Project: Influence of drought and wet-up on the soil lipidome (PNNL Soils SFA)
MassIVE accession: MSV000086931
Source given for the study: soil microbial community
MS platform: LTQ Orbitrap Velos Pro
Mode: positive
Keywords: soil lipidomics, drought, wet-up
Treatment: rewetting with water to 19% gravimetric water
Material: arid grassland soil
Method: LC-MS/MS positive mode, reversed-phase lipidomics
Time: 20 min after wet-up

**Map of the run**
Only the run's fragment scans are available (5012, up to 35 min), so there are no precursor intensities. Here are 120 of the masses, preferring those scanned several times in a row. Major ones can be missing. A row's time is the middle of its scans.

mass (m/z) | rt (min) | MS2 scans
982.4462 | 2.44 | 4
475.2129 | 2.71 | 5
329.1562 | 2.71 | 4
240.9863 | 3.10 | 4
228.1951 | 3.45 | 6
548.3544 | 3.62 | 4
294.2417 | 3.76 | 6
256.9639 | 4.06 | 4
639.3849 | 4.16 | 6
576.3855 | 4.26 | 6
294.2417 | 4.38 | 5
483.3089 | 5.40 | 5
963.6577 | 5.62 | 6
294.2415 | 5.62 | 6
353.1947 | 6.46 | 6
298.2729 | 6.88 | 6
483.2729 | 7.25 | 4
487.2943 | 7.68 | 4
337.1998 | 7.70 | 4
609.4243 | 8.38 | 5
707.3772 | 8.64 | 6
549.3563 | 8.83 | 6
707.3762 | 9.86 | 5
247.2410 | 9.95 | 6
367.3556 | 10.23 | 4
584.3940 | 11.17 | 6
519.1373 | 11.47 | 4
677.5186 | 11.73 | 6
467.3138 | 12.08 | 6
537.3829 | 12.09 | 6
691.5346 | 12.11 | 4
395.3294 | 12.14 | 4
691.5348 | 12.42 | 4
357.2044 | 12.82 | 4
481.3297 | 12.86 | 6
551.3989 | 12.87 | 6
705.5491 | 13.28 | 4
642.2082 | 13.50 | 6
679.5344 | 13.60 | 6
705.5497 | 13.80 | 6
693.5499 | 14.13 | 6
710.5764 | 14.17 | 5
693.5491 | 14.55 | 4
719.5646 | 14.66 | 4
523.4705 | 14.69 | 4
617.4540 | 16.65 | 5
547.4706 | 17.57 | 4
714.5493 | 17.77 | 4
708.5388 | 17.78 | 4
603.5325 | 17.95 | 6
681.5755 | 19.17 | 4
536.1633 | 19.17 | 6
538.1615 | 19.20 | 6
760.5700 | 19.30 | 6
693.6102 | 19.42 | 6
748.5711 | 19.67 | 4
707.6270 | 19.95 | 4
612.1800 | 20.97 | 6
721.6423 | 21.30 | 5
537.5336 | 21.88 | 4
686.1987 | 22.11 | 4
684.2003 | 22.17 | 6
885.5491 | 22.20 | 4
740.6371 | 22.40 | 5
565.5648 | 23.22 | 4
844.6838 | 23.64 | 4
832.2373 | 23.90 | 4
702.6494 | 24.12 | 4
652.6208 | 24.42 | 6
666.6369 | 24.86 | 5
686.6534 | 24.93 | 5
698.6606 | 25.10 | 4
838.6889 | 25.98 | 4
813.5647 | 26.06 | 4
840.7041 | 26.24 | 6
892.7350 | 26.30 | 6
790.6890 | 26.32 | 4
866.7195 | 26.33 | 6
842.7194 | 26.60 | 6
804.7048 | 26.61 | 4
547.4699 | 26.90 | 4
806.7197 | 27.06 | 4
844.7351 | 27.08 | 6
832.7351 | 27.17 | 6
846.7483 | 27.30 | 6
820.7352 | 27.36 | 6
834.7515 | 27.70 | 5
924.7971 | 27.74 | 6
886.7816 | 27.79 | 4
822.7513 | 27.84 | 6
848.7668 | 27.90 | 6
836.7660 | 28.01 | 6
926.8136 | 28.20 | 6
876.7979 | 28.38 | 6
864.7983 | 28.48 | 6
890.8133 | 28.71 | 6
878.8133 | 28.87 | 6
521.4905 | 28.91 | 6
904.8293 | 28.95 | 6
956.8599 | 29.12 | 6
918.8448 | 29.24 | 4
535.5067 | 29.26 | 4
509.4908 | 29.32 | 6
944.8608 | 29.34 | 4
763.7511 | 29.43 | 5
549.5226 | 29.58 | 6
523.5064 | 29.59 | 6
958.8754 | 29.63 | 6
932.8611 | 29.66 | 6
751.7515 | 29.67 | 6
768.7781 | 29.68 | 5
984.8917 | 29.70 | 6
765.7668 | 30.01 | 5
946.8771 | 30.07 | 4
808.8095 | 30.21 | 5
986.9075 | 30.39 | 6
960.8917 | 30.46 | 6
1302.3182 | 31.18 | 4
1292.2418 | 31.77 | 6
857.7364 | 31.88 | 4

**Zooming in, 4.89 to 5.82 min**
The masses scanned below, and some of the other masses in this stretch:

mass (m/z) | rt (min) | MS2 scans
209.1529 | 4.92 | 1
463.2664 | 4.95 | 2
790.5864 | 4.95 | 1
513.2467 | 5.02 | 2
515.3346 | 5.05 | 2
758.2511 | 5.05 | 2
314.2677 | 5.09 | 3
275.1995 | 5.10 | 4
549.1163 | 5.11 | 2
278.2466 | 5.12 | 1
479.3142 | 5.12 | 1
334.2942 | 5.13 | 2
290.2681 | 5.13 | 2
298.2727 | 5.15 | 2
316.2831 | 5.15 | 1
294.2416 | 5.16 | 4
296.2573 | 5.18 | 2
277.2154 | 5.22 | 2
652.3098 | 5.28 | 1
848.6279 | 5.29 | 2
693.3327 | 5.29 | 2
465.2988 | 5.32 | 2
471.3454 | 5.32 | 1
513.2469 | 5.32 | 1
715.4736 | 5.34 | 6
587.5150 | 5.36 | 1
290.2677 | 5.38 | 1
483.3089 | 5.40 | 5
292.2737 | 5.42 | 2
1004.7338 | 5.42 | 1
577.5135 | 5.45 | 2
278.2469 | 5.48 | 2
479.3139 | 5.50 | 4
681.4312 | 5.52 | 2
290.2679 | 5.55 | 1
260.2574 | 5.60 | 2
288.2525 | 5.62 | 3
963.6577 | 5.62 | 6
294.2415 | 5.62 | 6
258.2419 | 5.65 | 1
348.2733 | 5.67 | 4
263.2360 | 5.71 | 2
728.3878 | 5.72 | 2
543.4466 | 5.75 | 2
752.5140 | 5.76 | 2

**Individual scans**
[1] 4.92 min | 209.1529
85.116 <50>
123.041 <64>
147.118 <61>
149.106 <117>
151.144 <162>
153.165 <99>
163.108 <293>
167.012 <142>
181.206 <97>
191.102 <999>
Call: Tentative composition C13H21O2+. The call may need more than this one scan. Some main peaks are unassigned, so the spectrum may be mixed.

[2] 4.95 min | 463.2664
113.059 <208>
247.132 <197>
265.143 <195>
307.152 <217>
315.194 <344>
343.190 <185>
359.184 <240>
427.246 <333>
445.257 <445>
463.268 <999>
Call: The ion is C26H39O7+. Estimated probability 0.92.
Annotated peaks: 113.059: C6H9O2+ | 247.132: C15H19O3+ | 265.143: C15H21O4+ | 307.152: C17H23O5+ | 315.194: C20H27O3+ | 343.190: C21H27O4+ | 359.184: C21H27O5+ | 427.246: C26H35O5+ loss of 2 H2O | 445.257: C26H37O6+ loss of H2O | 463.268: C26H39O7+ (precursor)

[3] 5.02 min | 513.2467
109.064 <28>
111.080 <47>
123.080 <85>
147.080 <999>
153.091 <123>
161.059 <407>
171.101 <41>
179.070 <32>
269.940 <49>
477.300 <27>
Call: Candidate ion formulas, none certain: C29H37O8+ 0.77. Assuming C29H37O8+: fragments: 171.101 C9H15O3+, 161.059 C10H9O2+, 153.091 C9H13O2+, 147.080 C10H11O+, 123.080 C8H11O+, 111.080 C7H11O+.

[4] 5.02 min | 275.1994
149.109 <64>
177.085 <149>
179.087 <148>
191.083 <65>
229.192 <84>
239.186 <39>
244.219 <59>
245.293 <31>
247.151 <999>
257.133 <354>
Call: The ion is C18H27O2+. This scan alone may not settle the call. Some main peaks are unassigned, so the spectrum may be mixed.

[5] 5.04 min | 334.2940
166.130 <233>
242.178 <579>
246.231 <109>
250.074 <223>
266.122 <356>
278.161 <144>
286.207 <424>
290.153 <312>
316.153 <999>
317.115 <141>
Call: Tentative composition C18H40NO4+. This scan alone may not settle the call. Some main peaks are unassigned, so the spectrum may be mixed.

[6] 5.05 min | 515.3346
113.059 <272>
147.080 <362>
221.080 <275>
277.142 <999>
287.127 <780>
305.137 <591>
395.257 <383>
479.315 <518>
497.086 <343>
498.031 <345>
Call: Ion C31H47O6+, likely [M+H]+ of C31H46O6; structure open. Estimated probability 0.85.
Annotated peaks: 113.059: C6H9O2+ | 147.080: C10H11O+ | 221.080: C12H13O4+ | 277.142: C16H21O4+ | 287.127: C17H19O4+ | 305.137: C17H21O5+ | 395.257: C26H35O3+ | 479.315: C31H43O4+ loss of 2 H2O

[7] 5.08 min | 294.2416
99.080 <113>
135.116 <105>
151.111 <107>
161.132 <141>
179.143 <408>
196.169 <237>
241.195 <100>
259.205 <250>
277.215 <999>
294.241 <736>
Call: The ion is C18H32NO2+. Estimated probability 0.99.
Annotated peaks: 99.080: C6H11O+ | 135.116: C10H15+ | 151.111: C10H15O+ | 161.132: C12H17+ | 179.143: C12H19O+ | 196.169: C12H22NO+ loss of C6H10O | 241.195: C18H25+ loss of 2 H2O + NH3 | 259.205: C18H27O+ loss of H2O + NH3 | 277.215: C18H29O2+ loss of NH3 | 294.241: C18H32NO2+ (precursor)

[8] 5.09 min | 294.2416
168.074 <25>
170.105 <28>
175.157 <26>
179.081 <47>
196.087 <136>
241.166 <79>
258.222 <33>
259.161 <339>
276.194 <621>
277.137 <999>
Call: The ion is C18H32NO2+. This scan alone may not settle the call. Some main peaks are unassigned, so the spectrum may be mixed.

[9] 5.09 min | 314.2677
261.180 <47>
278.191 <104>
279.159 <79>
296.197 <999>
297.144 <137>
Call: The ion is C18H36NO3+. Some main peaks are unassigned, so the spectrum may be mixed.

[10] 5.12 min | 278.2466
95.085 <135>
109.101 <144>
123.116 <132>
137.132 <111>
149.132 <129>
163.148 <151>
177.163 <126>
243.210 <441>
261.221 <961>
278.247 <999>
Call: The ion is C18H32NO+. Estimated probability 0.98.
Annotated peaks: 95.085: C7H11+ | 109.101: C8H13+ | 123.116: C9H15+ | 137.132: C10H17+ | 149.132: C11H17+ | 163.148: C12H19+ | 177.163: C13H21+ | 243.210: C18H27+ loss of H2O + NH3 | 261.221: C18H29O+ loss of NH3 | 278.247: C18H32NO+ (precursor)

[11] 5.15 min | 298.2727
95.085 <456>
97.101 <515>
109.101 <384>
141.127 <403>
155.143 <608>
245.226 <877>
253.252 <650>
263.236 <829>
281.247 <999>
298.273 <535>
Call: The ion is C18H36NO2+. Estimated probability 0.98.
Annotated peaks: 95.085: C7H11+ | 97.101: C7H13+ | 109.101: C8H13+ | 141.127: C9H17O+ | 155.143: C10H19O+ | 245.226: C18H29+ loss of 2 H2O + NH3 | 253.252: C17H33O+ loss of CH3NO | 263.236: C18H31O+ loss of H2O + NH3 | 281.247: C18H33O2+ loss of NH3 | 298.273: C18H36NO2+ (precursor)

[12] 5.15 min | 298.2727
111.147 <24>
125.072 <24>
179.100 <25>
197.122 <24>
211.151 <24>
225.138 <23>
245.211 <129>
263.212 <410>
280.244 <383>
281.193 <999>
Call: The ion is C18H36NO2+. This scan alone may not settle the call. Some main peaks are unassigned, so the spectrum may be mixed.

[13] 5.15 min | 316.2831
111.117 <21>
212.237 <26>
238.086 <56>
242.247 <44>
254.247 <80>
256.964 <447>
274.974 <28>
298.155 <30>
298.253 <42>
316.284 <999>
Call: Tentative composition C18H38NO3+.

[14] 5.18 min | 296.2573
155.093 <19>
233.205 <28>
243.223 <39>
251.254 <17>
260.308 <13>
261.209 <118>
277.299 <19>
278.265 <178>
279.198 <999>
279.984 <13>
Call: The ion is C18H34NO2+. This ion alone may not settle the call. Some main peaks are unassigned, so the spectrum may be mixed.

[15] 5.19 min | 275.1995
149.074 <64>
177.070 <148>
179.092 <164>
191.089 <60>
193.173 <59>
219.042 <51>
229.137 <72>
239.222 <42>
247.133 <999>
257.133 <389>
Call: The ion is C18H27O2+. This scan alone may not settle the call. Some main peaks are unassigned, so the spectrum may be mixed.

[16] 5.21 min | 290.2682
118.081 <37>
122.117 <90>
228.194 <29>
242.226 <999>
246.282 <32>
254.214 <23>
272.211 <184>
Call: The ion is C16H36NO3+. This scan alone may not settle the call.

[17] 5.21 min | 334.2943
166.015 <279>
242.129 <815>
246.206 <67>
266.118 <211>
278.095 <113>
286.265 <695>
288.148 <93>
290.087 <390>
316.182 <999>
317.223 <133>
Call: Tentative composition C18H40NO4+. This scan alone may not settle the call. Some main peaks are unassigned, so the spectrum may be mixed.

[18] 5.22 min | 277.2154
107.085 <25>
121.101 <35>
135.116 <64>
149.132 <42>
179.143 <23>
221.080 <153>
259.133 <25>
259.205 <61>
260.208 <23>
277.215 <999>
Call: The ion is C18H29O2+. Possibly formed in the source. Estimated probability 1.00.
Annotated peaks: 107.085: C8H11+ | 121.101: C9H13+ | 135.116: C10H15+ | 149.132: C11H17+ | 179.143: C12H19O+ loss of C6H10O | 259.205: C18H27O+ loss of H2O | 277.215: C18H29O2+ (precursor)

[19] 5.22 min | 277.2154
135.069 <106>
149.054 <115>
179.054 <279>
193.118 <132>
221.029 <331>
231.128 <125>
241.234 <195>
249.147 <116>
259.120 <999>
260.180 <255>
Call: The ion is C18H29O2+. This scan alone may not settle the call. Some main peaks are unassigned, so the spectrum may be mixed.

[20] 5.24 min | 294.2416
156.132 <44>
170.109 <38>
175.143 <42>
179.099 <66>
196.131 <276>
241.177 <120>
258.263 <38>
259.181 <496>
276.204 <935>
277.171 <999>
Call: The ion is C18H32NO2+. This scan alone may not settle the call. Some main peaks are unassigned, so the spectrum may be mixed.

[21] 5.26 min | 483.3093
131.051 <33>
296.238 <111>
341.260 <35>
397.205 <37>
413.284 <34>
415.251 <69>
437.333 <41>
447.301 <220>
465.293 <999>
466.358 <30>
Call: The ion is C30H43O5+. This scan alone may not settle the call.

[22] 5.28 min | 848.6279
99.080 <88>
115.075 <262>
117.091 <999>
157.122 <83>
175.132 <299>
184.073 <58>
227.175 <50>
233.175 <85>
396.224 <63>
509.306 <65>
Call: Likely CC(O)COC(C)COC(C)COC(C)COC(C)COC(C)COC(C)COC(C)COC(C)COC(C)COC(C)COC(C)COC(C)COC(C)CO (C42H86O15, [M+NH4]+). Estimated probability 0.76. Class: Organooxygen compounds.
Annotated peaks: 99.080: C6H11O+ | 115.075: C6H11O2+ | 117.091: C6H13O2+ | 157.122: C9H17O2+ | 175.132: C9H19O3+ | 233.175: C12H25O4+
Ranked candidates for C42H86O15 [M+NH4]+: CC(O)COC(C)COC(C)COC(C)COC(C)COC(C)COC(C)COC(C)COC(C)COC(C)COC(C)COC(C)COC(C)COC(C)CO, p=76% | other, p=24%

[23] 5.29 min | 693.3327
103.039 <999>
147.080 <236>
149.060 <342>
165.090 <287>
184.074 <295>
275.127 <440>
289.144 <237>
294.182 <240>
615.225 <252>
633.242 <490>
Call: Low-mass fragments fit 103.039 C4H7O3+.

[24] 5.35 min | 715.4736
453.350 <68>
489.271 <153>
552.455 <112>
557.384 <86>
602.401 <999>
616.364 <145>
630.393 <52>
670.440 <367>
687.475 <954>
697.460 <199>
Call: Tentatively Thermoactinoamide A, CCC(C)C1NC(=O)C(CC(C)C)NC(=O)C(CC(C)C)NC(=O)C(CC(C)C)NC(=O)C(C(C)C)NC(=O)C(Cc2ccc(O)cc2)NC1=O or a related isomer (C38H62N6O7, [M+H]+).

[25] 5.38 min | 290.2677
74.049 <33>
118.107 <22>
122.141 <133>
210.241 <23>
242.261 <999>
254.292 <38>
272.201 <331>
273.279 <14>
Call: Tentative composition C16H36NO3+.

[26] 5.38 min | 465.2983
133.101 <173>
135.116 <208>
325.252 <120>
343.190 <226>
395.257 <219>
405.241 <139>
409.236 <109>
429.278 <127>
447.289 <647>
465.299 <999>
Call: The ion is C30H41O4+. Estimated probability 0.92.
Annotated peaks: 133.101: C10H13+ | 135.116: C10H15+ | 325.252: C23H33O+ | 343.190: C21H27O4+ | 395.257: C26H35O3+ loss of C4H6O | 405.241: C27H33O3+ loss of C3H8O | 409.236: C26H33O4+ loss of C4H8 | 429.278: C30H37O2+ loss of 2 H2O | 447.289: C30H39O3+ loss of H2O | 465.299: C30H41O4+ (precursor)

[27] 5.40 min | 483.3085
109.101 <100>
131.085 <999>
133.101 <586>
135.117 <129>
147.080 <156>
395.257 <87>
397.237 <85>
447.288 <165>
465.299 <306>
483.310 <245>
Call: The ion is C30H43O5+. Estimated probability 0.99.
Annotated peaks: 109.101: C8H13+ | 131.085: C10H11+ | 133.101: C10H13+ | 135.117: C10H15+ | 147.080: C10H11O+ | 395.257: C26H35O3+ loss of C4H8O2 | 397.237: C25H33O4+ loss of C5H10O | 447.288: C30H39O3+ loss of 2 H2O | 465.299: C30H41O4+ loss of H2O | 483.310: C30H43O5+ (precursor)

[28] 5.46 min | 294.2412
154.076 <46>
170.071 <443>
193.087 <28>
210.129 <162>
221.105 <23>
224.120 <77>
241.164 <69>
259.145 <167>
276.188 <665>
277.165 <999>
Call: The ion is C18H32NO2+. This scan alone may not settle the call. Some main peaks are unassigned, so the spectrum may be mixed.

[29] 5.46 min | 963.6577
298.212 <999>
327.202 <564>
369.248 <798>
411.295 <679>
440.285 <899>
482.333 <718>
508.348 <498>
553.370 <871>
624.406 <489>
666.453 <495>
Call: Ion C48H87N10O10+, likely [2M+H]+ of C24H43N5O5; structure open. Estimated probability 0.81. Class: Carboxylic acids and derivatives. This ion alone may not settle the call.
Annotated peaks: 298.212: C15H28N3O3+

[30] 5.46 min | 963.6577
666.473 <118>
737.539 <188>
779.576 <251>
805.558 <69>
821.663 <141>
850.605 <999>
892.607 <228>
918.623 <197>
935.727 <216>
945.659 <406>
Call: Tentative composition C48H87N10O10+. This ion alone may not settle the call.

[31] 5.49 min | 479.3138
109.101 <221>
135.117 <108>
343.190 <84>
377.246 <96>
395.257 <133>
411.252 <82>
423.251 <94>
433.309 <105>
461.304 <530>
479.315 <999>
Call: Tentative composition C31H43O4+. This ion alone may not settle the call. Estimated probability 0.84.
Annotated peaks: 109.101: C8H13+ | 135.117: C10H15+ | 343.190: C21H27O4+ | 377.246: C26H33O2+ | 395.257: C26H35O3+ loss of C5H8O | 411.252: C26H35O4+ loss of C5H8 | 423.251: C27H35O4+ loss of C4H8 | 433.309: C30H41O2+ loss of CH2O2 | 461.304: C31H41O3+ loss of H2O | 479.315: C31H43O4+ (precursor)

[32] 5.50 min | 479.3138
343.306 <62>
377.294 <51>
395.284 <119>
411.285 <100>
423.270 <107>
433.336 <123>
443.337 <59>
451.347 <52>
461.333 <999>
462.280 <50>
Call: Tentative composition C31H43O4+. This ion alone may not settle the call. Some main peaks are unassigned, so the spectrum may be mixed.

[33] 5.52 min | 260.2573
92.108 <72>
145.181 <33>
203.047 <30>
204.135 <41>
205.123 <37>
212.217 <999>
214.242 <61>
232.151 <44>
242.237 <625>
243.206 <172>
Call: Tentative composition C15H34NO2+. Some main peaks are unassigned, so the spectrum may be mixed.

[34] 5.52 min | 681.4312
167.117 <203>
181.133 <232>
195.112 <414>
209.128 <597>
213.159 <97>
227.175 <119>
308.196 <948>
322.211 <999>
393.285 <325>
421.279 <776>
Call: Tentative composition C37H57N6O6+. Estimated probability 0.61.
Annotated peaks: 167.117: C9H15N2O+ | 181.133: C10H17N2O+ | 195.112: C10H15N2O2+ | 209.128: C11H17N2O2+ | 213.159: C11H21N2O2+ | 227.175: C12H23N2O2+ | 308.196: C16H26N3O3+ | 322.211: C17H28N3O3+ | 393.285: C21H37N4O3+ | 421.279: C22H37N4O4+

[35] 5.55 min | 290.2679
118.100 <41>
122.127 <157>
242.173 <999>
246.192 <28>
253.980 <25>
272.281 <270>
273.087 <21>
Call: Tentative composition C16H36NO3+. This scan alone may not settle the call. Some main peaks are unassigned, so the spectrum may be mixed.

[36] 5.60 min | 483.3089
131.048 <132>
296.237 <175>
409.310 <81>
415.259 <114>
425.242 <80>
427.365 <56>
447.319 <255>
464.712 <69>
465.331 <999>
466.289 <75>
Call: The ion is C30H43O5+. This scan alone may not settle the call. Some main peaks are unassigned, so the spectrum may be mixed.

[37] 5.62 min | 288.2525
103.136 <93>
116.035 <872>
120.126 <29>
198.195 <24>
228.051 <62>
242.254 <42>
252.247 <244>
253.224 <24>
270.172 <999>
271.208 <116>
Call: Tentative composition C16H34NO3+. Some main peaks are unassigned, so the spectrum may be mixed.

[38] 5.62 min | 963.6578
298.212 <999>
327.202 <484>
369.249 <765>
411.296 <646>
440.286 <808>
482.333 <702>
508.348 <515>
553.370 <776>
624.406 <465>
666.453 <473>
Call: Ion C48H87N10O10+, likely [2M+H]+ of C24H43N5O5; structure open. This ion alone may not settle the call. Estimated probability 0.77.
Annotated peaks: 298.212: C15H28N3O3+

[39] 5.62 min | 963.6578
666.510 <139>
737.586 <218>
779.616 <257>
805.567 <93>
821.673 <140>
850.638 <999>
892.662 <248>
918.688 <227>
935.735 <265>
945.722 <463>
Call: Ion C48H87N10O10+, likely [2M+H]+ of C24H43N5O5; structure open. This ion alone may not settle the call. Estimated probability 0.76.
Annotated peaks: 850.638: C45H84N7O8+

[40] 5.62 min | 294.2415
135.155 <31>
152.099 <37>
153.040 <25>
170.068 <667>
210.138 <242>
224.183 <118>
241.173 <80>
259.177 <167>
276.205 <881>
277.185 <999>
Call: The ion is C18H32NO2+. This scan alone may not settle the call. Some main peaks are unassigned, so the spectrum may be mixed.

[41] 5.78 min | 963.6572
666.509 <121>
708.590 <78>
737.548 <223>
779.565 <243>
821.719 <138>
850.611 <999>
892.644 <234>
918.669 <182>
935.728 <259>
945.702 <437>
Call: Tentative composition C48H87N10O10+. This ion alone may not settle the call. Estimated probability 0.66.
Annotated peaks: 892.644: C47H86N7O9+ loss of CHN3O

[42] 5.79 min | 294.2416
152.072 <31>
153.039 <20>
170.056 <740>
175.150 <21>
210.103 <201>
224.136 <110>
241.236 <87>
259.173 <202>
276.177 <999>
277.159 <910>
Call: The ion is C18H32NO2+. This scan alone may not settle the call. Some main peaks are unassigned, so the spectrum may be mixed.

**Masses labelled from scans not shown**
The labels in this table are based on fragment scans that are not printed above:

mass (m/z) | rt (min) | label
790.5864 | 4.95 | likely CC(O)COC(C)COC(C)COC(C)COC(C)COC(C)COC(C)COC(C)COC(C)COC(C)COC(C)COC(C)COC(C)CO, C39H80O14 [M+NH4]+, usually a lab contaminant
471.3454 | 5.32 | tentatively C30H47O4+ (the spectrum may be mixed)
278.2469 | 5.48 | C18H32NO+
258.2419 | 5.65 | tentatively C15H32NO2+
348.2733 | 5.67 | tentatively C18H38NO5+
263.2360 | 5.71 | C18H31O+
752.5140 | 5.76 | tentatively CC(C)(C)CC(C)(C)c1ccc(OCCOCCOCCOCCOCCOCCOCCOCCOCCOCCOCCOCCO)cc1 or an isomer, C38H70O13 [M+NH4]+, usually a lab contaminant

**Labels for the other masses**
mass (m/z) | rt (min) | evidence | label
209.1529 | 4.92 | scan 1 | tentatively C13H21O2+ (the spectrum may be mixed)
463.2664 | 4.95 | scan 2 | C26H39O7+
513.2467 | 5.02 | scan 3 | not assigned
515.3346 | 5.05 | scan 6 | probably C31H46O6 [M+H]+
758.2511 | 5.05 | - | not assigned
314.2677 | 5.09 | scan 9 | probably C18H36NO3+ (the spectrum may be mixed)
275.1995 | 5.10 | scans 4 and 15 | probably C18H27O2+ (the spectrum may be mixed)
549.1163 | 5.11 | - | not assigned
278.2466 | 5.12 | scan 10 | C18H32NO+
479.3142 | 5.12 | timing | probably [M+H-2H2O]+ of the molecule that gives 515.3346 (C31H46O6)
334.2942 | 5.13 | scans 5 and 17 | tentatively C18H40NO4+ (the spectrum may be mixed)
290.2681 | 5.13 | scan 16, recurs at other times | probably C16H36NO3+ (perhaps background, or a peak's tail)
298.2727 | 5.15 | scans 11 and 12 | C18H36NO2+
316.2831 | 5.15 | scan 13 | tentatively C18H38NO3+
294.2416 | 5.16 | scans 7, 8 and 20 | C18H32NO2+
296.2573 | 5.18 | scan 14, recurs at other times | probably C18H34NO2+ (the spectrum may be mixed) (perhaps background, or a peak's tail)
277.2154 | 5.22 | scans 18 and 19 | C18H29O2+
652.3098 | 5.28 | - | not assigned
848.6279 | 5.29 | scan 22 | likely CC(O)COC(C)COC(C)COC(C)COC(C)COC(C)COC(C)COC(C)COC(C)COC(C)COC(C)COC(C)COC(C)COC(C)CO, C42H86O15 [M+NH4]+, usually a lab contaminant
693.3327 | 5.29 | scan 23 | not assigned
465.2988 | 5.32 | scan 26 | C30H41O4+
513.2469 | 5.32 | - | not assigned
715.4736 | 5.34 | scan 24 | tentatively Thermoactinoamide A or an isomer, C38H62N6O7 [M+H]+
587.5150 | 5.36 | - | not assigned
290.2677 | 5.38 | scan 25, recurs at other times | tentatively C16H36NO3+ (perhaps background, or a peak's tail)
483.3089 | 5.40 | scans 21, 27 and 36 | probably C30H43O5+
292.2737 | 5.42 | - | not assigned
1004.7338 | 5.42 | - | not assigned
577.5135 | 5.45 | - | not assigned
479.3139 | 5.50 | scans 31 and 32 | tentatively C31H43O4+
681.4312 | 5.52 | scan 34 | tentatively C37H57N6O6+
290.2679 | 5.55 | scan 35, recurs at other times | tentatively C16H36NO3+ (the spectrum may be mixed) (perhaps background, or a peak's tail)
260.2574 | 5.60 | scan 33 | tentatively C15H34NO2+ (the spectrum may be mixed)
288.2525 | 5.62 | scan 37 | tentatively C16H34NO3+ (the spectrum may be mixed)
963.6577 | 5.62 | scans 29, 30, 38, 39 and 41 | probably C24H43N5O5 [2M+H]+
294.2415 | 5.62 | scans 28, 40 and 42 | probably C18H32NO2+ (the spectrum may be mixed)
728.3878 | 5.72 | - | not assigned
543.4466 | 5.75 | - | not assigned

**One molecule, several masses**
- At 5.05 min, 2 masses probably come from one molecule, C31H46O6: 515.3346 [M+H]+ and 479.3142 [M+H-2H2O]+.